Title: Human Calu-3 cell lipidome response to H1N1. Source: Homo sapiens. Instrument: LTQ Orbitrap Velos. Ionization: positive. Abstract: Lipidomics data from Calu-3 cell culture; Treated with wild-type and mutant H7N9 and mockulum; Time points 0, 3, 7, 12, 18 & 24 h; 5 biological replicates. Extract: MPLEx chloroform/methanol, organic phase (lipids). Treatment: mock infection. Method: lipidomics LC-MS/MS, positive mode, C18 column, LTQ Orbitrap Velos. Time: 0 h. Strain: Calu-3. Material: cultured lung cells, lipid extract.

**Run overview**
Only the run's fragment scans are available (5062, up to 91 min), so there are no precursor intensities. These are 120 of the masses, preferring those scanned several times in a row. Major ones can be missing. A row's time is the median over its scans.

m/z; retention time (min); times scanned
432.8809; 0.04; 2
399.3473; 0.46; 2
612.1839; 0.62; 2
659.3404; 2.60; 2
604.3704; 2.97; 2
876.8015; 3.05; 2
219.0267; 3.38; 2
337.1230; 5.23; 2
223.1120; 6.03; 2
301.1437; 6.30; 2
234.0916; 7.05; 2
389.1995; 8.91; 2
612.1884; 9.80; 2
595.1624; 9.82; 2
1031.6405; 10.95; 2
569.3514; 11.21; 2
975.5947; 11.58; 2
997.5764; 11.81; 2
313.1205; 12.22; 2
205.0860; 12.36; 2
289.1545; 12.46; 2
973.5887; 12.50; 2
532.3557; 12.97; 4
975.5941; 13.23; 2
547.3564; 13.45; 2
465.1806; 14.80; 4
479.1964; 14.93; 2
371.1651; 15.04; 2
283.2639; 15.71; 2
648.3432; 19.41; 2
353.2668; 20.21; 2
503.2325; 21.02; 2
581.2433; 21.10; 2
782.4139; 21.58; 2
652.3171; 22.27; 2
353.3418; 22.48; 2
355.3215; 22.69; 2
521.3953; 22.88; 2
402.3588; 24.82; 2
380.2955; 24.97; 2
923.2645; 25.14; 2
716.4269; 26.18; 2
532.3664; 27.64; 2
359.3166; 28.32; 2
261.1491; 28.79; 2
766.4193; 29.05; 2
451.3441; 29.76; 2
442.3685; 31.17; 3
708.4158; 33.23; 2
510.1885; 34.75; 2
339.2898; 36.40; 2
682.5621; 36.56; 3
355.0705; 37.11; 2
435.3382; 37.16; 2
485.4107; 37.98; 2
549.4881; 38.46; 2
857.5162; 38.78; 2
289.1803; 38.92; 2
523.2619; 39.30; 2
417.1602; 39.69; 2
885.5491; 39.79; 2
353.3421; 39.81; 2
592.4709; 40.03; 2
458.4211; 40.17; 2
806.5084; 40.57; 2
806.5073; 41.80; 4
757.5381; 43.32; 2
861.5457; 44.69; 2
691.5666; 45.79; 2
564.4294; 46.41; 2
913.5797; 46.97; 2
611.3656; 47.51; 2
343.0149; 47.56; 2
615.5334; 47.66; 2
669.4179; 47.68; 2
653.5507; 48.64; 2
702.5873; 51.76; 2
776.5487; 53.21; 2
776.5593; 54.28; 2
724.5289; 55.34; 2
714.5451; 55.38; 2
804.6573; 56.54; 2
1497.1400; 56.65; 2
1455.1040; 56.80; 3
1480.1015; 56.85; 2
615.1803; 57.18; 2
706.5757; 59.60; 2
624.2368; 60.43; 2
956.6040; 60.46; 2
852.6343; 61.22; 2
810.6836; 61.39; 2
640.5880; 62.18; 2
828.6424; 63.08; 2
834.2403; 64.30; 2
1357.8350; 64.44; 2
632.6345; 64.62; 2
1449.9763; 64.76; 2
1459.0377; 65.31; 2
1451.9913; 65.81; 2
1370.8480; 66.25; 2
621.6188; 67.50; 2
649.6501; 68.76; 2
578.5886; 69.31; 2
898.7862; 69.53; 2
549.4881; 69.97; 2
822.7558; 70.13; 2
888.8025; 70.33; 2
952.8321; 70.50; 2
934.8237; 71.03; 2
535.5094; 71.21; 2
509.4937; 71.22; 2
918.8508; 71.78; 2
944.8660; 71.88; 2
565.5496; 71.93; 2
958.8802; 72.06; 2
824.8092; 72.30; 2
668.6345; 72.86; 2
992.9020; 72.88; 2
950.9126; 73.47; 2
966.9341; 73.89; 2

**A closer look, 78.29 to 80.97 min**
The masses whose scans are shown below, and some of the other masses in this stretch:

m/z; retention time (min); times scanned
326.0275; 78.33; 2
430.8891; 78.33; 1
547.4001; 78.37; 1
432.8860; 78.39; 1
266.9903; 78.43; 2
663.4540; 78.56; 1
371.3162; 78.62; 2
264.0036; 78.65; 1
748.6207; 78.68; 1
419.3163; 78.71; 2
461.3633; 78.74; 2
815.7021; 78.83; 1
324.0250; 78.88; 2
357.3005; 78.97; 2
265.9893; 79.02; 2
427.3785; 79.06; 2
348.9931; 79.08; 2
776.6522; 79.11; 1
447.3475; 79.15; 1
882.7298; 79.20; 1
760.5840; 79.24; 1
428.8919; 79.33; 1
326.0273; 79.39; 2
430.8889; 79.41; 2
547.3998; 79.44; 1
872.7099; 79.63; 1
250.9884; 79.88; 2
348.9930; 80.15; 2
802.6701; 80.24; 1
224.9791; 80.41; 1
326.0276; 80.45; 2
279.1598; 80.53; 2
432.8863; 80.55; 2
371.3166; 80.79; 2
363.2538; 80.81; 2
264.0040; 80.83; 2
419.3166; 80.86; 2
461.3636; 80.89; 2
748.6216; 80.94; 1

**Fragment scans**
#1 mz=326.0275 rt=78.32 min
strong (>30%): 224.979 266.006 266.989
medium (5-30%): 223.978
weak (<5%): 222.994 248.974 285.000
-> Reads as inorganic or metal-containing ion. A better scan would help confirm this.

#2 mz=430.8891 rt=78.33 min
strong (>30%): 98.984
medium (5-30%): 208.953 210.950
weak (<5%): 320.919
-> Reads as inorganic or metal-containing ion.

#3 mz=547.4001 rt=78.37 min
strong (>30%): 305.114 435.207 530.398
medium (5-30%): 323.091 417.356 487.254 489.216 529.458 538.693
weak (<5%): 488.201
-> Ion formula probably C33H55O6+. Much of the strong signal is not assigned to this ion.

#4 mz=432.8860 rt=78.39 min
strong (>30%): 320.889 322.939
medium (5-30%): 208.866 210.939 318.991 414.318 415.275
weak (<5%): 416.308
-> Reads as inorganic or metal-containing ion. A better scan would help confirm this.

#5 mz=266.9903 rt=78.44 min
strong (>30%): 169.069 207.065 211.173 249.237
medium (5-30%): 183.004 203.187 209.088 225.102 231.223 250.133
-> Reads as inorganic or metal-containing ion. A better scan would help confirm this.

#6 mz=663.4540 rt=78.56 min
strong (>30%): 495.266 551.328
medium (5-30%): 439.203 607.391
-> [M+H]+ of C42H63O4P, probably Tris(2,4-di-tert-butylphenyl)phosphate, CC(C)(C)c1ccc(OP(=O)(Oc2ccc(C(C)(C)C)cc2C(C)(C)C)Oc2ccc(C(C)(C)C)cc2C(C)(C)C)c(C(C)(C)C)c1. Class: Organic phosphoric acids and derivatives.
Fragment ions:
439.203: C26H32O4P+
495.266: C30H40O4P+ (C12H24 lost)
551.328: C34H48O4P+ (C8H16 lost)
607.391: C38H56O4P+ (C4H8 lost)
Possible structures for C42H63O4P [M+H]+ (probability):
Tris(2,4-di-tert-butylphenyl)phosphate, CC(C)(C)c1ccc(OP(=O)(Oc2ccc(C(C)(C)C)cc2C(C)(C)C)Oc2ccc(C(C)(C)C)cc2C(C)(C)C)c(C(C)(C)C)c1 0.80
tris(3,5-ditert-butylphenyl) phosphate, CC(C)(C)c1cc(OP(=O)(Oc2cc(C(C)(C)C)cc(C(C)(C)C)c2)Oc2cc(C(C)(C)C)cc(C(C)(C)C)c2)cc(C(C)(C)C)c1 0.04
something else 0.16

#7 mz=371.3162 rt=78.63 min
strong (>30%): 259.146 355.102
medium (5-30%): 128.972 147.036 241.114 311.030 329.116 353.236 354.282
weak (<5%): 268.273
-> The ion is C22H43O4+. A better scan would help confirm this. Much of the strong signal is not assigned to this ion.

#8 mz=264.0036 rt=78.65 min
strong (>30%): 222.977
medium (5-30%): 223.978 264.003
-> Reads as inorganic or metal-containing ion.

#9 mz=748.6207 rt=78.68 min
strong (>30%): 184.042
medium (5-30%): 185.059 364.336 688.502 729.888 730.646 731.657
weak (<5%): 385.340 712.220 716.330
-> Ion formula probably C42H87NO7P+. A better scan would help confirm this.

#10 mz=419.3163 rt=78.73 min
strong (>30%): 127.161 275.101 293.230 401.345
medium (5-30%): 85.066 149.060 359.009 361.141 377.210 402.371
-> Ion formula probably C26H43O4+. Much of the strong signal is not assigned to this ion.

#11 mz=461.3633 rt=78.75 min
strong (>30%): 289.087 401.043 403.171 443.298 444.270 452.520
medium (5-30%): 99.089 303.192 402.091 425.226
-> Ion formula probably C29H49O4+. A better scan would help confirm this.

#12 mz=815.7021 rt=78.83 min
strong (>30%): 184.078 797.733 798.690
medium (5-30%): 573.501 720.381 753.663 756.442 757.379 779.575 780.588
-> Ion formula probably C47H96N2O6P+.

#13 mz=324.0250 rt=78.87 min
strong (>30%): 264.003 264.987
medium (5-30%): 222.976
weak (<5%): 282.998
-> Losses from the precursor: C2H4O2 to 264.003. Ranked ion formulas (unconfirmed): C8H16KNO8P+, score 0.42. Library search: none.

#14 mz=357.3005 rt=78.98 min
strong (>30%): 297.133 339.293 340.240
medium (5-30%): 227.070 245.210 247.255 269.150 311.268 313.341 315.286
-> Ion formula probably C21H41O4+.

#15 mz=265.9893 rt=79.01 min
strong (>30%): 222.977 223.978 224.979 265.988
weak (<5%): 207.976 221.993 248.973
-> Reads as inorganic or metal-containing ion.

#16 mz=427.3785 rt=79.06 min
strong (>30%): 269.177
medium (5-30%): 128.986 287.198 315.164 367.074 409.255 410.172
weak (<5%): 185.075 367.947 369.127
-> The ion is C26H51O4+. A better scan would help confirm this. Much of the strong signal is not assigned to this ion.

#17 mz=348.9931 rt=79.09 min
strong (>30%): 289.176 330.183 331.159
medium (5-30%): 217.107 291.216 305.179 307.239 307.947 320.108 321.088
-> Reads as inorganic or metal-containing ion. A better scan would help confirm this.

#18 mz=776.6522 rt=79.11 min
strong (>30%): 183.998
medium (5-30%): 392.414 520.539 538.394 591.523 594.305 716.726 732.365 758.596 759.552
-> Ion formula probably C44H91NO7P+. A better scan would help confirm this.

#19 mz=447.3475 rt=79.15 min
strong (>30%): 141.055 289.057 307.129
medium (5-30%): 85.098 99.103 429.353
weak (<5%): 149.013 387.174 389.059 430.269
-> Ion formula probably C28H47O4+. Much of the strong signal is not assigned to this ion.

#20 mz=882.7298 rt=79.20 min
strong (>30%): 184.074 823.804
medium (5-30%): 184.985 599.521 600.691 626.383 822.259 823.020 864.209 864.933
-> Lipid: PC O-44:3 (C52H100NO7P, [M+H]+).
Fragment ions:
184.074: C5H15NO4P+
184.985: C3H6O7P+

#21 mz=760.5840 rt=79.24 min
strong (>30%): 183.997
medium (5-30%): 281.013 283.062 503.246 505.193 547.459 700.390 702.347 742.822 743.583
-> Ion formula probably C42H83NO8P+. A better scan would help confirm this. Much of the strong signal is not assigned to this ion.

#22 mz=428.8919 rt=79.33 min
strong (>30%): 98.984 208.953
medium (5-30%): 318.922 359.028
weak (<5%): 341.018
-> [M+H]+ of C9H15Cl6O4P; probably Tris(1,3-dichloro-2-propyl) phosphate, O=P(OC(CCl)CCl)(OC(CCl)CCl)OC(CCl)CCl or a near isomer. Class: Organic phosphoric acids and derivatives.
Fragment ions:
208.953: C3H8Cl2O4P+
Possible structures for C9H15Cl6O4P [M+H]+ (probability):
Tris(1,3-dichloro-2-propyl) phosphate, O=P(OC(CCl)CCl)(OC(CCl)CCl)OC(CCl)CCl 0.40
something else 0.60

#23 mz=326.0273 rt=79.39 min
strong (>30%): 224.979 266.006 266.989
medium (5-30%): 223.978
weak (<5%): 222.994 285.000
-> Losses from the precursor: C2H4O2 to 266.006. Ranked ion formulas (unconfirmed): C12H12N3O4S2+, score 0.43. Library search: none.

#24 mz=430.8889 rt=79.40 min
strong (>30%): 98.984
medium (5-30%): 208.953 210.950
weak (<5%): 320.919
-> Reads as inorganic or metal-containing ion.

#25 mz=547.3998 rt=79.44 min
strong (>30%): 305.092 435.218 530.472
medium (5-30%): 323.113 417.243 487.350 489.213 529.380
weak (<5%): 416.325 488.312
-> The ion is C33H55O6+. A better scan would help confirm this. Much of the strong signal is not assigned to this ion.

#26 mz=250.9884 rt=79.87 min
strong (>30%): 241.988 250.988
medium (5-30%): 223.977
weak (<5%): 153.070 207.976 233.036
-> Reads as inorganic or metal-containing ion.

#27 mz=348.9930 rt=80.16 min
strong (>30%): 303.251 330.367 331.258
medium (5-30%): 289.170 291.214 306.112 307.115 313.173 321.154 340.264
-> Reads as inorganic or metal-containing ion. A better scan would help confirm this.

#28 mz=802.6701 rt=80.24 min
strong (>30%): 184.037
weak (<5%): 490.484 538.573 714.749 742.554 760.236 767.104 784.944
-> Ion formula probably C46H93NO7P+. A better scan would help confirm this.
Fragment ions:
184.037: C4H11NO5P+

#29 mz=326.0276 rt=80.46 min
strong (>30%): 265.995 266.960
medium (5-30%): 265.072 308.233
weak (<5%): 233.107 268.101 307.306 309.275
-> Reads as inorganic or metal-containing ion. A better scan would help confirm this.

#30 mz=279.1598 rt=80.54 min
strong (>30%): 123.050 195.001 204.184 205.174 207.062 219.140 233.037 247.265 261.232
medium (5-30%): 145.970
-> Ion formula probably C16H23O4+. A better scan would help confirm this.

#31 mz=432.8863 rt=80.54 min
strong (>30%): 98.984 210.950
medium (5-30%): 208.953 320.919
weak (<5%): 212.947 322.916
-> Reads as inorganic or metal-containing ion.

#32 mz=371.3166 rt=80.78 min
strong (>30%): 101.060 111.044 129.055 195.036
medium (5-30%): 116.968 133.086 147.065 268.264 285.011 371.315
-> [M+H]+ of C22H42O4; a weak lead is Di(2-ethylhexyl) adipate, CCCCC(CC)COC(=O)CCCCC(=O)OCC(CC)CCCC or something close to it. Class: Fatty Acyls.
Fragment ions:
101.060: C5H9O2+
111.044: C6H7O2+
129.055: C6H9O3+
147.065: C6H11O4+
371.315: C22H43O4+ precursor
Possible structures for C22H42O4 [M+H]+ (probability):
Di(2-ethylhexyl) adipate, CCCCC(CC)COC(=O)CCCCC(=O)OCC(CC)CCCC 0.38
Dioctyl adipate, CCCCCCCCOC(=O)CCCCC(=O)OCCCCCCCC 0.05
something else 0.57

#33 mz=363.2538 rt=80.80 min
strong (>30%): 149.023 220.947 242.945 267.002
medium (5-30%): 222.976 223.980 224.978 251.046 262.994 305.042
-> Ion formula probably C22H35O4+. Much of the strong signal is not assigned to this ion.

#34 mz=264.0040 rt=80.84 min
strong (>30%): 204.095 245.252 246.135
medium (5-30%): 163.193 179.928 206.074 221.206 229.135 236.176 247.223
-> Ion formula probably C4H12NO8P2+.

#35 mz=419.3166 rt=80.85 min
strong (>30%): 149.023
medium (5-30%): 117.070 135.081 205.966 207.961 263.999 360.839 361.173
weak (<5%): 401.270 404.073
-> C26H43O4+; most likely C26H42O4 as [M+H]+. No structure assigned. A better scan would help confirm this.
Fragment ions:
117.070: C9H9+
135.081: C9H11O+
149.023: C8H5O3+

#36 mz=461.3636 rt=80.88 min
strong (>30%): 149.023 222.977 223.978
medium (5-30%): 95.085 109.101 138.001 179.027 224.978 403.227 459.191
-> By mass alone: 109.101 C8H13+, 95.085 C7H11+. No formula scored well. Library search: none.

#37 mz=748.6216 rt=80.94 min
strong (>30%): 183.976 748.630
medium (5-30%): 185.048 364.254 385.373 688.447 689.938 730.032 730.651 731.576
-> Ion formula probably C42H87NO7P+.

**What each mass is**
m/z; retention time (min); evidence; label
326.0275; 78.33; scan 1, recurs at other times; probably an inorganic or metal-containing ion (perhaps background, or a peak's tail)
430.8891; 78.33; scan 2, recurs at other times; probably an inorganic or metal-containing ion (perhaps background, or a peak's tail)
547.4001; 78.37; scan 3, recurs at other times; tentatively C33H55O6+ (the spectrum may be mixed) (perhaps background, or a peak's tail)
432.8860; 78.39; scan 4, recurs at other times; probably an inorganic or metal-containing ion (perhaps background, or a peak's tail)
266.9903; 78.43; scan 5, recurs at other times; probably an inorganic or metal-containing ion (perhaps background, or a peak's tail)
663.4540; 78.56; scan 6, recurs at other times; likely Tris(2,4-di-tert-butylphenyl)phosphate, C42H63O4P [M+H]+, usually a lab contaminant (perhaps background, or a peak's tail)
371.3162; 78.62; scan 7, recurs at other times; probably C22H43O4+ (the spectrum may be mixed) (perhaps background, or a peak's tail)
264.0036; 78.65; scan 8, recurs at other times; probably an inorganic or metal-containing ion (perhaps background, or a peak's tail)
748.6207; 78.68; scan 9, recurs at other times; tentatively C42H87NO7P+ (perhaps background, or a peak's tail)
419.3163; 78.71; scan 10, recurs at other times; tentatively C26H43O4+ (the spectrum may be mixed) (perhaps background, or a peak's tail)
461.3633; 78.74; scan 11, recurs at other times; tentatively C29H49O4+ (perhaps background, or a peak's tail)
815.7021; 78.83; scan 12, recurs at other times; tentatively C47H96N2O6P+ (perhaps background, or a peak's tail)
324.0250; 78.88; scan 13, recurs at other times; not assigned (perhaps background, or a peak's tail)
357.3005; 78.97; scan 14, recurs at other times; tentatively C21H41O4+ (perhaps background, or a peak's tail)
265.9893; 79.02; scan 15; probably an inorganic or metal-containing ion
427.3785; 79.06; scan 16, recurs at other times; probably C26H51O4+ (the spectrum may be mixed) (perhaps background, or a peak's tail)
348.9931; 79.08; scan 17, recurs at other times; probably an inorganic or metal-containing ion (perhaps background, or a peak's tail)
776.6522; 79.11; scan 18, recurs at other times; tentatively C44H91NO7P+ (perhaps background, or a peak's tail)
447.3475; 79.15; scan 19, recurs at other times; tentatively C28H47O4+ (the spectrum may be mixed) (perhaps background, or a peak's tail)
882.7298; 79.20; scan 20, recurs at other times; PC O-44:3, C52H100NO7P [M+H]+ (perhaps background, or a peak's tail)
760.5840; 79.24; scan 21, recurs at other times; tentatively C42H83NO8P+ (the spectrum may be mixed) (perhaps background, or a peak's tail)
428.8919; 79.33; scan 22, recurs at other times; likely Tris(1,3-dichloro-2-propyl) phosphate or an isomer, C9H15Cl6O4P [M+H]+, usually a lab contaminant (perhaps background, or a peak's tail)
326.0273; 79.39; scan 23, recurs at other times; not assigned (perhaps background, or a peak's tail)
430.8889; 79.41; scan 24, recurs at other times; probably an inorganic or metal-containing ion (perhaps background, or a peak's tail)
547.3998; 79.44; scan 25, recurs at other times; probably C33H55O6+ (the spectrum may be mixed) (perhaps background, or a peak's tail)
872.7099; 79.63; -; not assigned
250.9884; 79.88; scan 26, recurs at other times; probably an inorganic or metal-containing ion (perhaps background, or a peak's tail)
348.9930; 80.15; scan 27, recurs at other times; probably an inorganic or metal-containing ion (perhaps background, or a peak's tail)
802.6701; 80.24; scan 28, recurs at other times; tentatively C46H93NO7P+ (perhaps background, or a peak's tail)
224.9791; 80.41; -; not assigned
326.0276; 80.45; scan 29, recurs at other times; probably an inorganic or metal-containing ion (perhaps background, or a peak's tail)
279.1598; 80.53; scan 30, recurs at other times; tentatively C16H23O4+ (perhaps background, or a peak's tail)
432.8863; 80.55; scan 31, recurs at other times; probably an inorganic or metal-containing ion (perhaps background, or a peak's tail)
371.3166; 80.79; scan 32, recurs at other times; tentatively Di(2-ethylhexyl) adipate or an isomer, C22H42O4 [M+H]+, usually a lab contaminant (perhaps background, or a peak's tail)
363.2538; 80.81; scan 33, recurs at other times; tentatively C22H35O4+ (the spectrum may be mixed) (perhaps background, or a peak's tail)
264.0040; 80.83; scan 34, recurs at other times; tentatively C4H12NO8P2+ (perhaps background, or a peak's tail)
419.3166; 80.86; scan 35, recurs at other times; probably C26H42O4 [M+H]+ (perhaps background, or a peak's tail)
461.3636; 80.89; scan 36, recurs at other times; not assigned (perhaps background, or a peak's tail)
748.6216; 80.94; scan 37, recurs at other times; tentatively C42H87NO7P+ (perhaps background, or a peak's tail)